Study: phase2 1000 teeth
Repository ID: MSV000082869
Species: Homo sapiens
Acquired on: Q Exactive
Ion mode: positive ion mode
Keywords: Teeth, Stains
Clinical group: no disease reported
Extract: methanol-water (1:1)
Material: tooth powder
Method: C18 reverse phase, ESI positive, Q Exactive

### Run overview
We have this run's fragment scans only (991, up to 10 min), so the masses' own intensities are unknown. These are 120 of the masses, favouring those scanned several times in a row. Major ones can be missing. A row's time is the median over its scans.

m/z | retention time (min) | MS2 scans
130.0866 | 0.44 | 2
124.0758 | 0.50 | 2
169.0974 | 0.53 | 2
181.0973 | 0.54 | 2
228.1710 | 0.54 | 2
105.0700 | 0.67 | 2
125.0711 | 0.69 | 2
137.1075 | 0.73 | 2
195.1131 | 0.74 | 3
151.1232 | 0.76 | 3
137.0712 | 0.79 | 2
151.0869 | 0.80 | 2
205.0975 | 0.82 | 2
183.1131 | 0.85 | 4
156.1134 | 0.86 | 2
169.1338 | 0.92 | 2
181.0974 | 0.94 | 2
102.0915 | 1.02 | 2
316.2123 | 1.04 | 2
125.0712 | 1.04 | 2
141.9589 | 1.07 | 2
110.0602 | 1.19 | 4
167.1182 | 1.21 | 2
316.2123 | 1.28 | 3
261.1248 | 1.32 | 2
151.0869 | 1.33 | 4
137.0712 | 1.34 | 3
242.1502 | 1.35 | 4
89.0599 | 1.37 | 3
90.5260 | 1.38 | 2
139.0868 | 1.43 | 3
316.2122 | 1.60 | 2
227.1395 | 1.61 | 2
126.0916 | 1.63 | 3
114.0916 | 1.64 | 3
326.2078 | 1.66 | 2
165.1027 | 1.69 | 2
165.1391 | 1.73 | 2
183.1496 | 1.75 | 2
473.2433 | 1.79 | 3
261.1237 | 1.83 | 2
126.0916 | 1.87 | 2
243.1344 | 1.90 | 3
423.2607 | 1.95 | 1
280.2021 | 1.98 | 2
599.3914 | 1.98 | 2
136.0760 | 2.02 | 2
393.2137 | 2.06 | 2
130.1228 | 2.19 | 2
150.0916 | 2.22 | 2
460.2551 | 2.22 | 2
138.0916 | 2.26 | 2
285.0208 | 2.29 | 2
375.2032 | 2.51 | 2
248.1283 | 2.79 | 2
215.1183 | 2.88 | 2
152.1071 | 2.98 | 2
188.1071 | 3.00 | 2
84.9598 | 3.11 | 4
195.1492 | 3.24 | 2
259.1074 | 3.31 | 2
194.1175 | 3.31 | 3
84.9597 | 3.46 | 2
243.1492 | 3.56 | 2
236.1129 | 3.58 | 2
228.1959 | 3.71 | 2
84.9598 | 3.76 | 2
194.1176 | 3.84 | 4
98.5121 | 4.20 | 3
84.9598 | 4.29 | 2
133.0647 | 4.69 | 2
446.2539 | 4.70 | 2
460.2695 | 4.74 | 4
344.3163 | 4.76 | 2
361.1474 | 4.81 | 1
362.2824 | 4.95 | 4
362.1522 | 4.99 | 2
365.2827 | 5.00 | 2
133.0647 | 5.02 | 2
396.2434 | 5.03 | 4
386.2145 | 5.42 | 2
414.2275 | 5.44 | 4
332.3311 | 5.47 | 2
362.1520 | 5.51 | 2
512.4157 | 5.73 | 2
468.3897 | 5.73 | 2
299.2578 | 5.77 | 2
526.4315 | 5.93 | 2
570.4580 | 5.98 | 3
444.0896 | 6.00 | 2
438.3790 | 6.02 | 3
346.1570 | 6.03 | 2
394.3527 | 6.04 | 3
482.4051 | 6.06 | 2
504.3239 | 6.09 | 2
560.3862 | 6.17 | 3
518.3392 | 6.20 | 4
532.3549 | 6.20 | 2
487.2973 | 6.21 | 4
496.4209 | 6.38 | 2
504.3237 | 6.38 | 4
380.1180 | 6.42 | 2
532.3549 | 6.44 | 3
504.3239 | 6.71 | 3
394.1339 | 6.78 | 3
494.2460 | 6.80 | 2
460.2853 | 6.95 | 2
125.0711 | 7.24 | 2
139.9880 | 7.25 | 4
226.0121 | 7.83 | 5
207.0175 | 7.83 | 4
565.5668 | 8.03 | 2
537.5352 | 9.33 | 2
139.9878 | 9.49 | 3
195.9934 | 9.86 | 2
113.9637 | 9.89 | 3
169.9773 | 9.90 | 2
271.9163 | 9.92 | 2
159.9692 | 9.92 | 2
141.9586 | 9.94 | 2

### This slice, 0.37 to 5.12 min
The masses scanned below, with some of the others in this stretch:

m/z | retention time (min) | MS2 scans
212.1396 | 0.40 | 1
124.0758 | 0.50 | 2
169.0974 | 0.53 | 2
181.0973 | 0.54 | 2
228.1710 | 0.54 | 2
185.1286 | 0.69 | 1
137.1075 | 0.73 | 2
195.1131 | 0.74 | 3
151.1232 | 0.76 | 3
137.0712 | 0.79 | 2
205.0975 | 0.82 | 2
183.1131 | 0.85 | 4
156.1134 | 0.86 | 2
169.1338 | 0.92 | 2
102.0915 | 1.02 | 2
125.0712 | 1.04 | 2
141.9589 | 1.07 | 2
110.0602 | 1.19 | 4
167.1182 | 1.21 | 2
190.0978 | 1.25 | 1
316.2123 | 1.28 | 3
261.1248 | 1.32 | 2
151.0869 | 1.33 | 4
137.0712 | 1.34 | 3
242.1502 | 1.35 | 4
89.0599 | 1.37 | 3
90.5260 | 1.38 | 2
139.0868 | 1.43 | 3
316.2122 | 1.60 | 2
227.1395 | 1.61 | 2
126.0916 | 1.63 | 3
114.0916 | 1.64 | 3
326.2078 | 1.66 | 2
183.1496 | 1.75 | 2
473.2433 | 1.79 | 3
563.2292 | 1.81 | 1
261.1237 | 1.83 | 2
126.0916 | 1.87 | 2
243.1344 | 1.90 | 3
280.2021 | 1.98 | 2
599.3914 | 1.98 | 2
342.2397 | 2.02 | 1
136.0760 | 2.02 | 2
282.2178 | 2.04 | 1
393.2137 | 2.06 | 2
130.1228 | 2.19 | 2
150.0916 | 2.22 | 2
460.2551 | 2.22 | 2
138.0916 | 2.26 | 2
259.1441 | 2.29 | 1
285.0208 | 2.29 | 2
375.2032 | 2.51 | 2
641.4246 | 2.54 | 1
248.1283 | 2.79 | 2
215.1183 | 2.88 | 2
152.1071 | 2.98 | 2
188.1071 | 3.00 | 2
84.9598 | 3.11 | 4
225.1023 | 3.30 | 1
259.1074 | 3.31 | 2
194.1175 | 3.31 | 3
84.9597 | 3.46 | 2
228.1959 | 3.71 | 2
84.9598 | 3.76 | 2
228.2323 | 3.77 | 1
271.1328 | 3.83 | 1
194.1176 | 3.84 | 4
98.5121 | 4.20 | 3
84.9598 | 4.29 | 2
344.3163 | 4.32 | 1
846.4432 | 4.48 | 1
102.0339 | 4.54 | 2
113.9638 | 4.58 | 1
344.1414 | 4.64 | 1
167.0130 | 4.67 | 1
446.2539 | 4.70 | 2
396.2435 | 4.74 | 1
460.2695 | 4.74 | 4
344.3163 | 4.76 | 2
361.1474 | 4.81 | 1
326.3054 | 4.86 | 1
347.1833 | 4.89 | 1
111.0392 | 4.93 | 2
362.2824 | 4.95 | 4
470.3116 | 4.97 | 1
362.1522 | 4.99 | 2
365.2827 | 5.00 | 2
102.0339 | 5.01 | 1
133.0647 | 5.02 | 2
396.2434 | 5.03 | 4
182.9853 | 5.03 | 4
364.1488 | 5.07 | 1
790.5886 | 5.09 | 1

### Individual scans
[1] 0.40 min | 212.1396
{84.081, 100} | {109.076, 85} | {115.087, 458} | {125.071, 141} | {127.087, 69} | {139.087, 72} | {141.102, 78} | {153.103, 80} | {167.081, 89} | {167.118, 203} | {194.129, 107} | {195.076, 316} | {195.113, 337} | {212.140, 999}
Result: Ion formula C10H18N3O2+; adduct and structure open. Estimated probability 0.99.
Fragment ions: m/z 84.081 C5H10N+; m/z 109.076 C6H9N2+; m/z 115.087 C5H11N2O+ (C5H7NO lost); m/z 125.071 C6H9N2O+ (C4H9NO lost); m/z 127.087 C6H11N2O+ (C4H7NO lost); m/z 139.087 C7H11N2O+ (C3H7NO lost); m/z 141.102 C7H13N2O+ (C3H5NO lost); m/z 153.103 C8H13N2O+ (C2H5NO lost); m/z 167.081 C8H11N2O2+ (C2H7N lost); m/z 167.118 C9H15N2O+ (CH3NO lost); m/z 194.129 C10H16N3O+ (H2O lost); m/z 195.113 C10H15N2O2+ (NH3 lost); m/z 212.140 C10H18N3O2+ (precursor)

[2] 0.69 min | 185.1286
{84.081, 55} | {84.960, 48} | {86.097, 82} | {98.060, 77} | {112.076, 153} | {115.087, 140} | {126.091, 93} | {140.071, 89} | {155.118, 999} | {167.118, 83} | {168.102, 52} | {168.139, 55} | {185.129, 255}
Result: Ion formula C9H17N2O2+; adduct and structure open. Estimated probability 0.99.
Fragment ions: m/z 84.081 C5H10N+; m/z 86.097 C5H12N+ (C4H5NO2 lost); m/z 98.060 C5H8NO+ (C4H9NO lost); m/z 112.076 C6H10NO+ (C3H7NO lost); m/z 115.087 C5H11N2O+ (C4H6O lost); m/z 126.091 C7H12NO+ (C2H5NO lost); m/z 140.071 C7H10NO2+ (C2H7N lost); m/z 155.118 C8H15N2O+ (CH2O lost); m/z 167.118 C9H15N2O+ (H2O lost); m/z 168.102 C9H14NO2+ (NH3 lost); m/z 185.129 C9H17N2O2+ (precursor)

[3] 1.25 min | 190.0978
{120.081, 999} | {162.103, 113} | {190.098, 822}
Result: Likely formula C10H11N3O ([M+H]+, ion C10H12N3O+). Estimated probability 0.97.
Candidates for C10H11N3O [M+H]+, with the chance of each: 2-amino-4-benzyl-1,4-dihydroimidazol-5-one, NC1=NC(Cc2ccccc2)C(=O)N1, p=13%; other, p=87%
Fragment ions: m/z 120.081 C8H10N+ (C2H2N2O lost); m/z 162.103 C9H12N3+ (CO lost); m/z 190.098 C10H12N3O+ (precursor)

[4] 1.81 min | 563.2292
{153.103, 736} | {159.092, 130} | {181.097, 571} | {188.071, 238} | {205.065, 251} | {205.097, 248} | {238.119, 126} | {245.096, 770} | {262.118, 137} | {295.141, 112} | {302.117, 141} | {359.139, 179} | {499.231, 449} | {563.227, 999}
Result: Likely formula C25H34N6O7S ([M+H]+, ion C25H35N6O7S+). Estimated probability 0.91.
Candidates for C25H34N6O7S [M+H]+, with the chance of each: CS(=O)CCC(NC(=O)C1CCCN1)C(=O)NCC(=O)NCC(=O)NC(Cc1c[nH]c2ccccc12)C(=O)O (in silico), p=22%; other, p=78%
Fragment ions: m/z 153.103 C8H13N2O+; m/z 159.092 C10H11N2+; m/z 181.097 C9H13N2O2+; m/z 188.071 C11H10NO2+; m/z 205.097 C11H13N2O2+; m/z 238.119 C11H16N3O3+; m/z 262.118 C13H16N3O3+; m/z 295.141 C13H19N4O4+; m/z 499.231 C24H31N6O6+ (CH4OS lost); m/z 563.227 C25H35N6O7S+ (precursor)

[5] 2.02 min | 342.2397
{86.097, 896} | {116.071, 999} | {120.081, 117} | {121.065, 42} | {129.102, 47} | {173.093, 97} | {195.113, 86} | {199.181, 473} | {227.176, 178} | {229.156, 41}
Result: Tentatively Ile-Ile-Pro, CCC(C)C(N)C(=O)NC(C(=O)N1CCCC1C(=O)O)C(C)CC or a related isomer (C17H31N3O4, [M+H]+). Estimated probability 0.52.
Candidates for C17H31N3O4 [M+H]+, with the chance of each: Ile-Ile-Pro, CCC(C)C(N)C(=O)NC(C(=O)N1CCCC1C(=O)O)C(C)CC, p=25%; Ile-Leu-Pro, CCC(C)C(N)C(=O)NC(CC(C)C)C(=O)N1CCCC1C(=O)O, p=8%; Leu-Ile-Pro, CCC(C)C(NC(=O)C(N)CC(C)C)C(=O)N1CCCC1C(=O)O, p=5%; Leu-Leu-Pro, CC(C)CC(N)C(=O)NC(CC(C)C)C(=O)N1CCCC1C(=O)O, p=5%; other, p=57%
Fragment ions: m/z 86.097 C5H12N+; m/z 116.071 C5H10NO2+; m/z 120.081 C8H10N+; m/z 121.065 C8H9O+; m/z 129.102 C6H13N2O+; m/z 173.093 C7H13N2O3+; m/z 195.113 C10H15N2O2+; m/z 199.181 C11H23N2O+; m/z 227.176 C12H23N2O2+; m/z 229.156 C11H21N2O3+

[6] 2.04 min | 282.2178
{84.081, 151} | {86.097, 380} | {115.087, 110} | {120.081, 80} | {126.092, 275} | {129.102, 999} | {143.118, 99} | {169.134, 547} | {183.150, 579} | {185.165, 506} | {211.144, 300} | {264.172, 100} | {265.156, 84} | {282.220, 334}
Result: Fragments with one fitting formula: 169.134 C9H17N2O+, 143.118 C7H15N2O+, 129.102 C6H13N2O+, 126.092 C7H12NO+, 120.081 C8H10N+, 115.087 C5H11N2O+, 86.097 C5H12N+, 84.081 C5H10N+. Possible markers: 86.097 (leucine or isoleucine immonium), 84.081 (lysine or pipecolate immonium). Candidate ion formulas, none certain: C15H28N3O2+ 0.45.

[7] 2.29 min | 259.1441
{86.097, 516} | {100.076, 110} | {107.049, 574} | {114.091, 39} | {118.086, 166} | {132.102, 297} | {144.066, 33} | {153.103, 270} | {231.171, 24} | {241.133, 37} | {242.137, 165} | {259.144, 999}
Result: Ion formula C15H19N2O2+; adduct and structure open. Estimated probability 0.99.
Fragment ions: m/z 86.097 C5H12N+; m/z 100.076 C5H10NO+; m/z 107.049 C7H7O+; m/z 114.091 C6H12NO+; m/z 118.086 C5H12NO2+; m/z 132.102 C6H14NO2+; m/z 153.103 C8H13N2O+; m/z 241.133 C15H17N2O+ (H2O lost); m/z 259.144 C15H19N2O2+ (precursor)

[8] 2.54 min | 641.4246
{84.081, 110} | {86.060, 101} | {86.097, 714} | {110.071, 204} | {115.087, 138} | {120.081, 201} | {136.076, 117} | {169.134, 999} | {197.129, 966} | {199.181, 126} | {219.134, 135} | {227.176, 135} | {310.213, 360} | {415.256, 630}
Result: Likely formula C31H56N6O8 ([M+H]+, ion C31H57N6O8+). Estimated probability 1.00.
Fragment ions: m/z 84.081 C5H10N+; m/z 86.060 C4H8NO+; m/z 86.097 C5H12N+; m/z 110.071 C5H8N3+; m/z 115.087 C5H11N2O+; m/z 120.081 C8H10N+; m/z 136.076 C8H10NO+; m/z 169.134 C9H17N2O+; m/z 197.129 C10H17N2O2+; m/z 199.181 C11H23N2O+; m/z 219.134 C9H19N2O4+; m/z 227.176 C12H23N2O2+; m/z 310.213 C16H28N3O3+; m/z 415.256 C19H35N4O6+

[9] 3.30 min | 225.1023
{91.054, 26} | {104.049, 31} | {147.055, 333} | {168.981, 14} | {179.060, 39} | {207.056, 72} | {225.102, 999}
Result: Tentative composition C14H13N2O+. Estimated probability 0.82.
Fragment ions: m/z 91.054 C7H7+; m/z 104.049 C7H6N+; m/z 147.055 C8H7N2O+ (C6H6 lost); m/z 179.060 C12H7N2+ (C2H6O lost); m/z 225.102 C14H13N2O+ (precursor)

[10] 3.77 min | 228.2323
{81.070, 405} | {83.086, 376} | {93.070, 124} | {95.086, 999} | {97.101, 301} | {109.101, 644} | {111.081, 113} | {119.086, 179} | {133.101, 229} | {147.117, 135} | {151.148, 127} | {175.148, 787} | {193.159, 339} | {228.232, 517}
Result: Ion formula C14H30NO+; adduct and structure open. Estimated probability 0.97.
Fragment ions: m/z 81.070 C6H9+; m/z 83.086 C6H11+; m/z 93.070 C7H9+; m/z 95.086 C7H11+; m/z 97.101 C7H13+; m/z 109.101 C8H13+; m/z 111.081 C7H11O+; m/z 151.148 C11H19+; m/z 228.232 C14H30NO+ (precursor)

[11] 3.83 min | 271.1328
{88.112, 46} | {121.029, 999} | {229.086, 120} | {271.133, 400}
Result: Likely formula C17H18O3 ([M+H]+, ion C17H19O3+). Estimated probability 0.99.
Fragment ions: m/z 121.029 C7H5O2+; m/z 229.086 C14H13O3+ (C3H6 lost); m/z 271.133 C17H19O3+ (precursor)

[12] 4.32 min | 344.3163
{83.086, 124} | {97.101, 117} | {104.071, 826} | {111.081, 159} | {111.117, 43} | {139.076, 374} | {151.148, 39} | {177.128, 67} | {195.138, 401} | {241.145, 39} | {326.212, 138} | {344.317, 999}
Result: Tentative composition C20H42NO3+. Estimated probability 0.88.
Fragment ions: m/z 83.086 C6H11+; m/z 97.101 C7H13+; m/z 104.071 C4H10NO2+; m/z 111.081 C7H11O+; m/z 111.117 C8H15+; m/z 139.076 C8H11O2+; m/z 151.148 C11H19+; m/z 177.128 C12H17O+; m/z 344.317 C20H42NO3+ (precursor)

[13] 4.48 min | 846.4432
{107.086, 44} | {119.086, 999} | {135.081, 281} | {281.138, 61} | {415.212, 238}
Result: Tentative composition C48H64NO12+. This ion alone may not settle the call. Estimated probability 0.64.
Fragment ions: m/z 107.086 C8H11+; m/z 119.086 C9H11+; m/z 135.081 C9H11O+; m/z 281.138 C15H21O5+; m/z 415.212 C24H31O6+

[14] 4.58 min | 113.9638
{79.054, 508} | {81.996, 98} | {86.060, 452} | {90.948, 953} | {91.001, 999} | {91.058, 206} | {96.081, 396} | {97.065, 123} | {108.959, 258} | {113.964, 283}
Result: Not annotated.

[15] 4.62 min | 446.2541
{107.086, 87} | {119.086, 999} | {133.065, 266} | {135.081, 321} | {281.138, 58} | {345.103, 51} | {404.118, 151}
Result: Likely formula C25H32O6 ([M+NH4]+, ion C25H36NO6+). Estimated probability 0.89.
Candidates for C25H32O6 [M+NH4]+, with the chance of each: Cc1ccc(C2OC(C(O)CO)C3OC(c4ccc(C)c(C)c4)OC(C)C3O2)cc1C, p=13%; Cc1ccc(C2OC3COC(c4ccc(C(C)C)cc4)OC3C(C(O)CO)O2)cc1C, p=9%; Cc1ccc(C2OCC3OC(c4ccc(C(C)C)cc4)OC(C(O)CO)C3O2)cc1C, p=5%; other, p=73%
Fragment ions: m/z 107.086 C8H11+; m/z 119.086 C9H11+; m/z 133.065 C9H9O+; m/z 135.081 C9H11O+; m/z 281.138 C15H21O5+

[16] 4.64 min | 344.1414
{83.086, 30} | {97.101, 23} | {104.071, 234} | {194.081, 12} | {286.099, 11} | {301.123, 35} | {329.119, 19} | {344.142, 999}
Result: Candidate ion formulas, none certain: C19H23NO3P+ 0.68; C20H23ClNO2+ 0.30. Assuming C19H23NO3P+: assigned ions: 97.101 C7H13+, 83.086 C6H11+.

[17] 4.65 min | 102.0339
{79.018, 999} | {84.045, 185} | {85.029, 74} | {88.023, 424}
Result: Not annotated.

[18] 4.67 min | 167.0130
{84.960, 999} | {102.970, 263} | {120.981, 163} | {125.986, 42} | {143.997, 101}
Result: Reads as inorganic or metal-containing ion. Estimated probability 0.80.

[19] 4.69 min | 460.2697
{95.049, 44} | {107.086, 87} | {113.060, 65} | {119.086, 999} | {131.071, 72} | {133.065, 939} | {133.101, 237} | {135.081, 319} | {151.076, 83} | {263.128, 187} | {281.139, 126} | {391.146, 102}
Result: Likely formula C26H34O6 ([M+NH4]+, ion C26H38NO6+). Estimated probability 0.80.
Fragment ions: m/z 95.049 C6H7O+; m/z 107.086 C8H11+; m/z 113.060 C6H9O2+; m/z 119.086 C9H11+; m/z 131.071 C6H11O3+; m/z 133.065 C9H9O+; m/z 133.101 C10H13+; m/z 135.081 C9H11O+; m/z 151.076 C9H11O2+; m/z 263.128 C15H19O4+; m/z 281.139 C15H21O5+

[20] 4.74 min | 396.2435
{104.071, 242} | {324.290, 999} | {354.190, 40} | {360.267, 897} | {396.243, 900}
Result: Neutral losses: HCl to 360.267. Fragments with one fitting formula: 104.071 C4H10NO2+.

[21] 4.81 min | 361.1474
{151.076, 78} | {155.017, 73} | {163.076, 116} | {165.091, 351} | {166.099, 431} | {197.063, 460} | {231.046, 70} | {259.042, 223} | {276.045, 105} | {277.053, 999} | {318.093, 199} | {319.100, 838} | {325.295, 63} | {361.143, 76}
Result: Neutral losses: C3H6 to 319.100. Candidate ion formulas, none certain: C20H25O4S+ 0.78. Top candidate: [M+H]+ of C20H24O4S. Assuming C20H25O4S+: assigned product ions: 319.100 C17H19O4S+, 277.053 C14H13O4S+, 259.042 C14H11O3S+, 197.063 C10H13O2S+, 165.091 C10H13O2+, 163.076 C10H11O2+, 155.017 C7H7O2S+, 151.076 C9H11O2+.

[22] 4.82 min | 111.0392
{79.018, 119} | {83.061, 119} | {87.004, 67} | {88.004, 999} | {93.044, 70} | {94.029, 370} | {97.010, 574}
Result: No confident match or formula.

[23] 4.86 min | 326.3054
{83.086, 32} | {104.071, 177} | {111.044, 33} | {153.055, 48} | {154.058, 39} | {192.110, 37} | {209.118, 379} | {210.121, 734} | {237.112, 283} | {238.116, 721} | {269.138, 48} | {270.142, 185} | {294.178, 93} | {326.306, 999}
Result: Tentative composition C20H40NO2+. Much of the strong signal is not assigned to this ion.

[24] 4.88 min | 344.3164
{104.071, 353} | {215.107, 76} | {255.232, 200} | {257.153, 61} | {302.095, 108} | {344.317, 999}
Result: Tentative composition C20H42NO3+. Estimated probability 0.78. Class: Carboxylic acids and derivatives.
Candidates, with the chance of each: carboxymethyl-(1-hydroxyhexadecyl)-dimethylazanium, CCCCCCCCCCCCCCCC(O)[N+](C)(C)CC(=O)O as [M]+, p=6%; 2-[2-hydroxyhexadecyl(dimethyl)azaniumyl]acetate, CCCCCCCCCCCCCCC(O)C[N+](C)(C)CC(=O)[O-] as [M+H]+, p=6%; other, p=88%
Fragment ions: m/z 104.071 C4H10NO2+; m/z 255.232 C16H31O2+ (C4H11NO lost); m/z 344.317 C20H42NO3+ (precursor)

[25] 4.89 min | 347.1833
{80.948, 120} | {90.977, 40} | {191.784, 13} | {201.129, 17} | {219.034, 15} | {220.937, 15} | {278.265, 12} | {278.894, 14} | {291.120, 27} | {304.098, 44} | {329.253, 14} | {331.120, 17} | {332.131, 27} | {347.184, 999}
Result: Tentative composition C18H28NaO5+. This scan alone may not settle the call.

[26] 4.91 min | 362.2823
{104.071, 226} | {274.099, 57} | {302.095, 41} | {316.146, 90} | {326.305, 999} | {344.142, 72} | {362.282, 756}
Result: Tentative composition C20H41ClNO2+. Estimated probability 0.62.
Candidates for C20H40ClNO2 [M+H]+, with the chance of each: CCCCCCCCCCCCCCC(Cl)C[N+](C)(C)CC(=O)[O-] (in silico), p=15%; other, p=85%
Fragment ions: m/z 104.071 C4H10NO2+; m/z 326.305 C20H40NO2+ (HCl lost); m/z 362.282 C20H41ClNO2+ (precursor)

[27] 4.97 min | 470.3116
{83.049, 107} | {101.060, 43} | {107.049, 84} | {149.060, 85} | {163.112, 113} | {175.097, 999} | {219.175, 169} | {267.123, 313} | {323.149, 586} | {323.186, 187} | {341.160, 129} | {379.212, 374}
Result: Likely formula C25H40O7 ([M+NH4]+, ion C25H44NO7+). Estimated probability 0.84.
Candidates for C25H40O7 [M+NH4]+, with the chance of each: CCC(=O)OCC(CO)(CO)COC(=O)CCc1cc(C(C)(C)C)c(O)c(C(C)(C)C)c1 (in silico), p=20%; other, p=80%
Fragment ions: m/z 83.049 C5H7O+; m/z 101.060 C5H9O2+; m/z 107.049 C7H7O+; m/z 149.060 C9H9O2+; m/z 163.112 C11H15O+; m/z 175.097 C8H15O4+; m/z 219.175 C15H23O+; m/z 267.123 C14H19O5+; m/z 323.186 C18H27O5+; m/z 341.160 C17H25O7+

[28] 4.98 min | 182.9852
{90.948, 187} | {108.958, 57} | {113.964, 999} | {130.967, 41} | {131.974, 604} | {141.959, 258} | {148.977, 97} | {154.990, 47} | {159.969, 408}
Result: Likely iron adduct ion: FeC5H7N2O2+. Estimated probability 0.91.

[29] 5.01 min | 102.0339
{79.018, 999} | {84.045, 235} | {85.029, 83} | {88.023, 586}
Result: Not annotated.

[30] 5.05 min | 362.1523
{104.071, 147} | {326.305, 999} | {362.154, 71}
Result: Ion formula C20H25ClNO3+; adduct and structure open. This scan alone may not settle the call. Much of the strong signal is not assigned to this ion.

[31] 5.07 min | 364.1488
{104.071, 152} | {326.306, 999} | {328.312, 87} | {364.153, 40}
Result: Tentative composition C20H25ClNO3+. The selected precursor is its M+2 isotope peak.

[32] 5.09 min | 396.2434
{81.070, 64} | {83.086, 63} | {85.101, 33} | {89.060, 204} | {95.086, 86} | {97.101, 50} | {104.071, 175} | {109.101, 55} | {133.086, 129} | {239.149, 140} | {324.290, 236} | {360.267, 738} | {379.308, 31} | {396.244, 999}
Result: Neutral losses: HCl to 360.267. Fragments with one fitting formula: 133.086 C6H13O3+, 109.101 C8H13+, 104.071 C4H10NO2+, 97.101 C7H13+, 95.086 C7H11+, 89.060 C4H9O2+, 83.086 C6H11+, 81.070 C6H9+. Possible markers: 133.086 (polyethylene glycol unit), 89.060 (polyethylene glycol unit).

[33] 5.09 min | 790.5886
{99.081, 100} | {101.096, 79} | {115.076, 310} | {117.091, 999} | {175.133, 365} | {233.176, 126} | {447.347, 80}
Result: Likely CC(O)COC(C)COC(C)COC(C)COC(C)COC(C)COC(C)COC(C)COC(C)COC(C)COC(C)COC(C)COC(C)CO (C39H80O14, [M+NH4]+). Estimated probability 0.76.
Candidates for C39H80O14 [M+NH4]+, with the chance of each: CC(O)COC(C)COC(C)COC(C)COC(C)COC(C)COC(C)COC(C)COC(C)COC(C)COC(C)COC(C)COC(C)CO, p=76%; other, p=24%
Fragment ions: m/z 99.081 C6H11O+; m/z 101.096 C6H13O+; m/z 115.076 C6H11O2+; m/z 117.091 C6H13O2+; m/z 175.133 C9H19O3+; m/z 233.176 C12H25O4+

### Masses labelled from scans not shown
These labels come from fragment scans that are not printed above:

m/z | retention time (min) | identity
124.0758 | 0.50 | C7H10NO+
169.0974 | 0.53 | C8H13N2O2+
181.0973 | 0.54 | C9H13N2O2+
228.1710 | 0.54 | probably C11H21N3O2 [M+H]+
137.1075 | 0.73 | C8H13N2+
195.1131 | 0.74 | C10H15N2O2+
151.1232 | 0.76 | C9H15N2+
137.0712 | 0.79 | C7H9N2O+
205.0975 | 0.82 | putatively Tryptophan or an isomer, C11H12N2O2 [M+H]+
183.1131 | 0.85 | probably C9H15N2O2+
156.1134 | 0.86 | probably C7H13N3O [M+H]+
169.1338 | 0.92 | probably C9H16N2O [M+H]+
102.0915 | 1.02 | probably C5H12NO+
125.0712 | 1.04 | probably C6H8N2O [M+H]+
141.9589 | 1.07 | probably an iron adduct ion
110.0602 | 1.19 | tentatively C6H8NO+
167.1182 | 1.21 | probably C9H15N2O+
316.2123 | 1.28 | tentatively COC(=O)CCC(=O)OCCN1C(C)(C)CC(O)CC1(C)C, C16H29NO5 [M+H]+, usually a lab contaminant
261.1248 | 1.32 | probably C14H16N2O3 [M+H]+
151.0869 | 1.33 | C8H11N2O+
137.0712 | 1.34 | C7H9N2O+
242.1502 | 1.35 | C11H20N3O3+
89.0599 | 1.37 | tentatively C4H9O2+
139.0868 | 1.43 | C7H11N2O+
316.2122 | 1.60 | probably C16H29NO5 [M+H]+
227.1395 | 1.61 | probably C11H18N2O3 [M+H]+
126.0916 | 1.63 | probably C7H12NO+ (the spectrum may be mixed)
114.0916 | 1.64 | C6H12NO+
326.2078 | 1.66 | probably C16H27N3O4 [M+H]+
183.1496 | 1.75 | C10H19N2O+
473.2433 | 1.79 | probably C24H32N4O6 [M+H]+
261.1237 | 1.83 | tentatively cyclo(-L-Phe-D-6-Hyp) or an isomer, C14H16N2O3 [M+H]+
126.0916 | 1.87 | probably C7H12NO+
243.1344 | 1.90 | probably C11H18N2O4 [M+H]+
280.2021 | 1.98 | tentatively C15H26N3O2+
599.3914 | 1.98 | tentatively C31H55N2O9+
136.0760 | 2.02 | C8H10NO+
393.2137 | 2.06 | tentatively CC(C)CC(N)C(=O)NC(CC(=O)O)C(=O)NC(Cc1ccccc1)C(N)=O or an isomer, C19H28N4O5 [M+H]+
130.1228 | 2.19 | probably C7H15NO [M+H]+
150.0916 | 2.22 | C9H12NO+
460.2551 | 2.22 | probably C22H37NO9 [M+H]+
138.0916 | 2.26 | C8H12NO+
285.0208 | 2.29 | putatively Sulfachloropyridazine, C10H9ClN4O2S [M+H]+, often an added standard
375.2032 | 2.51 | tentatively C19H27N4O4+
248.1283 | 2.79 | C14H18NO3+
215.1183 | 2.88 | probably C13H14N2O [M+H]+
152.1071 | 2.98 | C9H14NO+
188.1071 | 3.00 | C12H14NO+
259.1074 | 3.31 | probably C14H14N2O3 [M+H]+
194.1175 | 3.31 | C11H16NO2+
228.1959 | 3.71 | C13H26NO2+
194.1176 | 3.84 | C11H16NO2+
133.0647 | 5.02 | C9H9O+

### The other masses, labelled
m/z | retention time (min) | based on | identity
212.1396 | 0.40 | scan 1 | C10H18N3O2+
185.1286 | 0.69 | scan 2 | C9H17N2O2+
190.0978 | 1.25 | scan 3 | probably C10H11N3O [M+H]+
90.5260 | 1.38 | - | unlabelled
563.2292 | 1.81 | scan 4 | probably C25H34N6O7S [M+H]+
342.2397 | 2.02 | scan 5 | tentatively Ile-Ile-Pro or an isomer, C17H31N3O4 [M+H]+
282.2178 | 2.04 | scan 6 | unlabelled
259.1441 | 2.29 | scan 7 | C15H19N2O2+
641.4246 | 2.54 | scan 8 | probably C31H56N6O8 [M+H]+
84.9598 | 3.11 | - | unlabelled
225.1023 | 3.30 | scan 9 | tentatively C14H13N2O+
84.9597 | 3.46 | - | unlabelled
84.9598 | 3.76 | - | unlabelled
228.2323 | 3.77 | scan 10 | C14H30NO+
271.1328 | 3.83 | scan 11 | probably C17H18O3 [M+H]+
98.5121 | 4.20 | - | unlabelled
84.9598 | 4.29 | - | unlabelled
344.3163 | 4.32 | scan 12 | tentatively C20H42NO3+
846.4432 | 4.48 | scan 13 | tentatively C48H64NO12+
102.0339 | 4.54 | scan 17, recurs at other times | unlabelled (perhaps background, or a peak's tail)
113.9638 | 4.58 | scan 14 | unlabelled
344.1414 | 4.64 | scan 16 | unlabelled
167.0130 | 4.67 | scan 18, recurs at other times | probably an inorganic or metal-containing ion (perhaps background, or a peak's tail)
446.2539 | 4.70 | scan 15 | probably C25H32O6 [M+NH4]+
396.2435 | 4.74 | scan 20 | unlabelled
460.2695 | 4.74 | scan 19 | probably C26H34O6 [M+NH4]+
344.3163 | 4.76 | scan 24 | tentatively C20H42NO3+
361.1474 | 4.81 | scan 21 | unlabelled
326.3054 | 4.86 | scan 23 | tentatively C20H40NO2+ (the spectrum may be mixed)
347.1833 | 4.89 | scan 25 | tentatively C18H28NaO5+
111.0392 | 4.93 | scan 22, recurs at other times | unlabelled (perhaps background, or a peak's tail)
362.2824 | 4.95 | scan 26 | tentatively C20H41ClNO2+
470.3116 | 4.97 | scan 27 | probably C25H40O7 [M+NH4]+
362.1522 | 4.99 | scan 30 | probably C20H25ClNO3+ (the spectrum may be mixed)
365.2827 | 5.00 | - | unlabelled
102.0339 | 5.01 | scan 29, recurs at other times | unlabelled (perhaps background, or a peak's tail)
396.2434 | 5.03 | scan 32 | unlabelled
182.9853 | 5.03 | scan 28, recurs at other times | probably an iron adduct ion (perhaps background, or a peak's tail)
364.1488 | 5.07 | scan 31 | perhaps an isotope peak of C20H25ClNO3+
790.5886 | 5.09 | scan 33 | likely CC(O)COC(C)COC(C)COC(C)COC(C)COC(C)COC(C)COC(C)COC(C)COC(C)COC(C)COC(C)COC(C)CO, C39H80O14 [M+NH4]+, usually a lab contaminant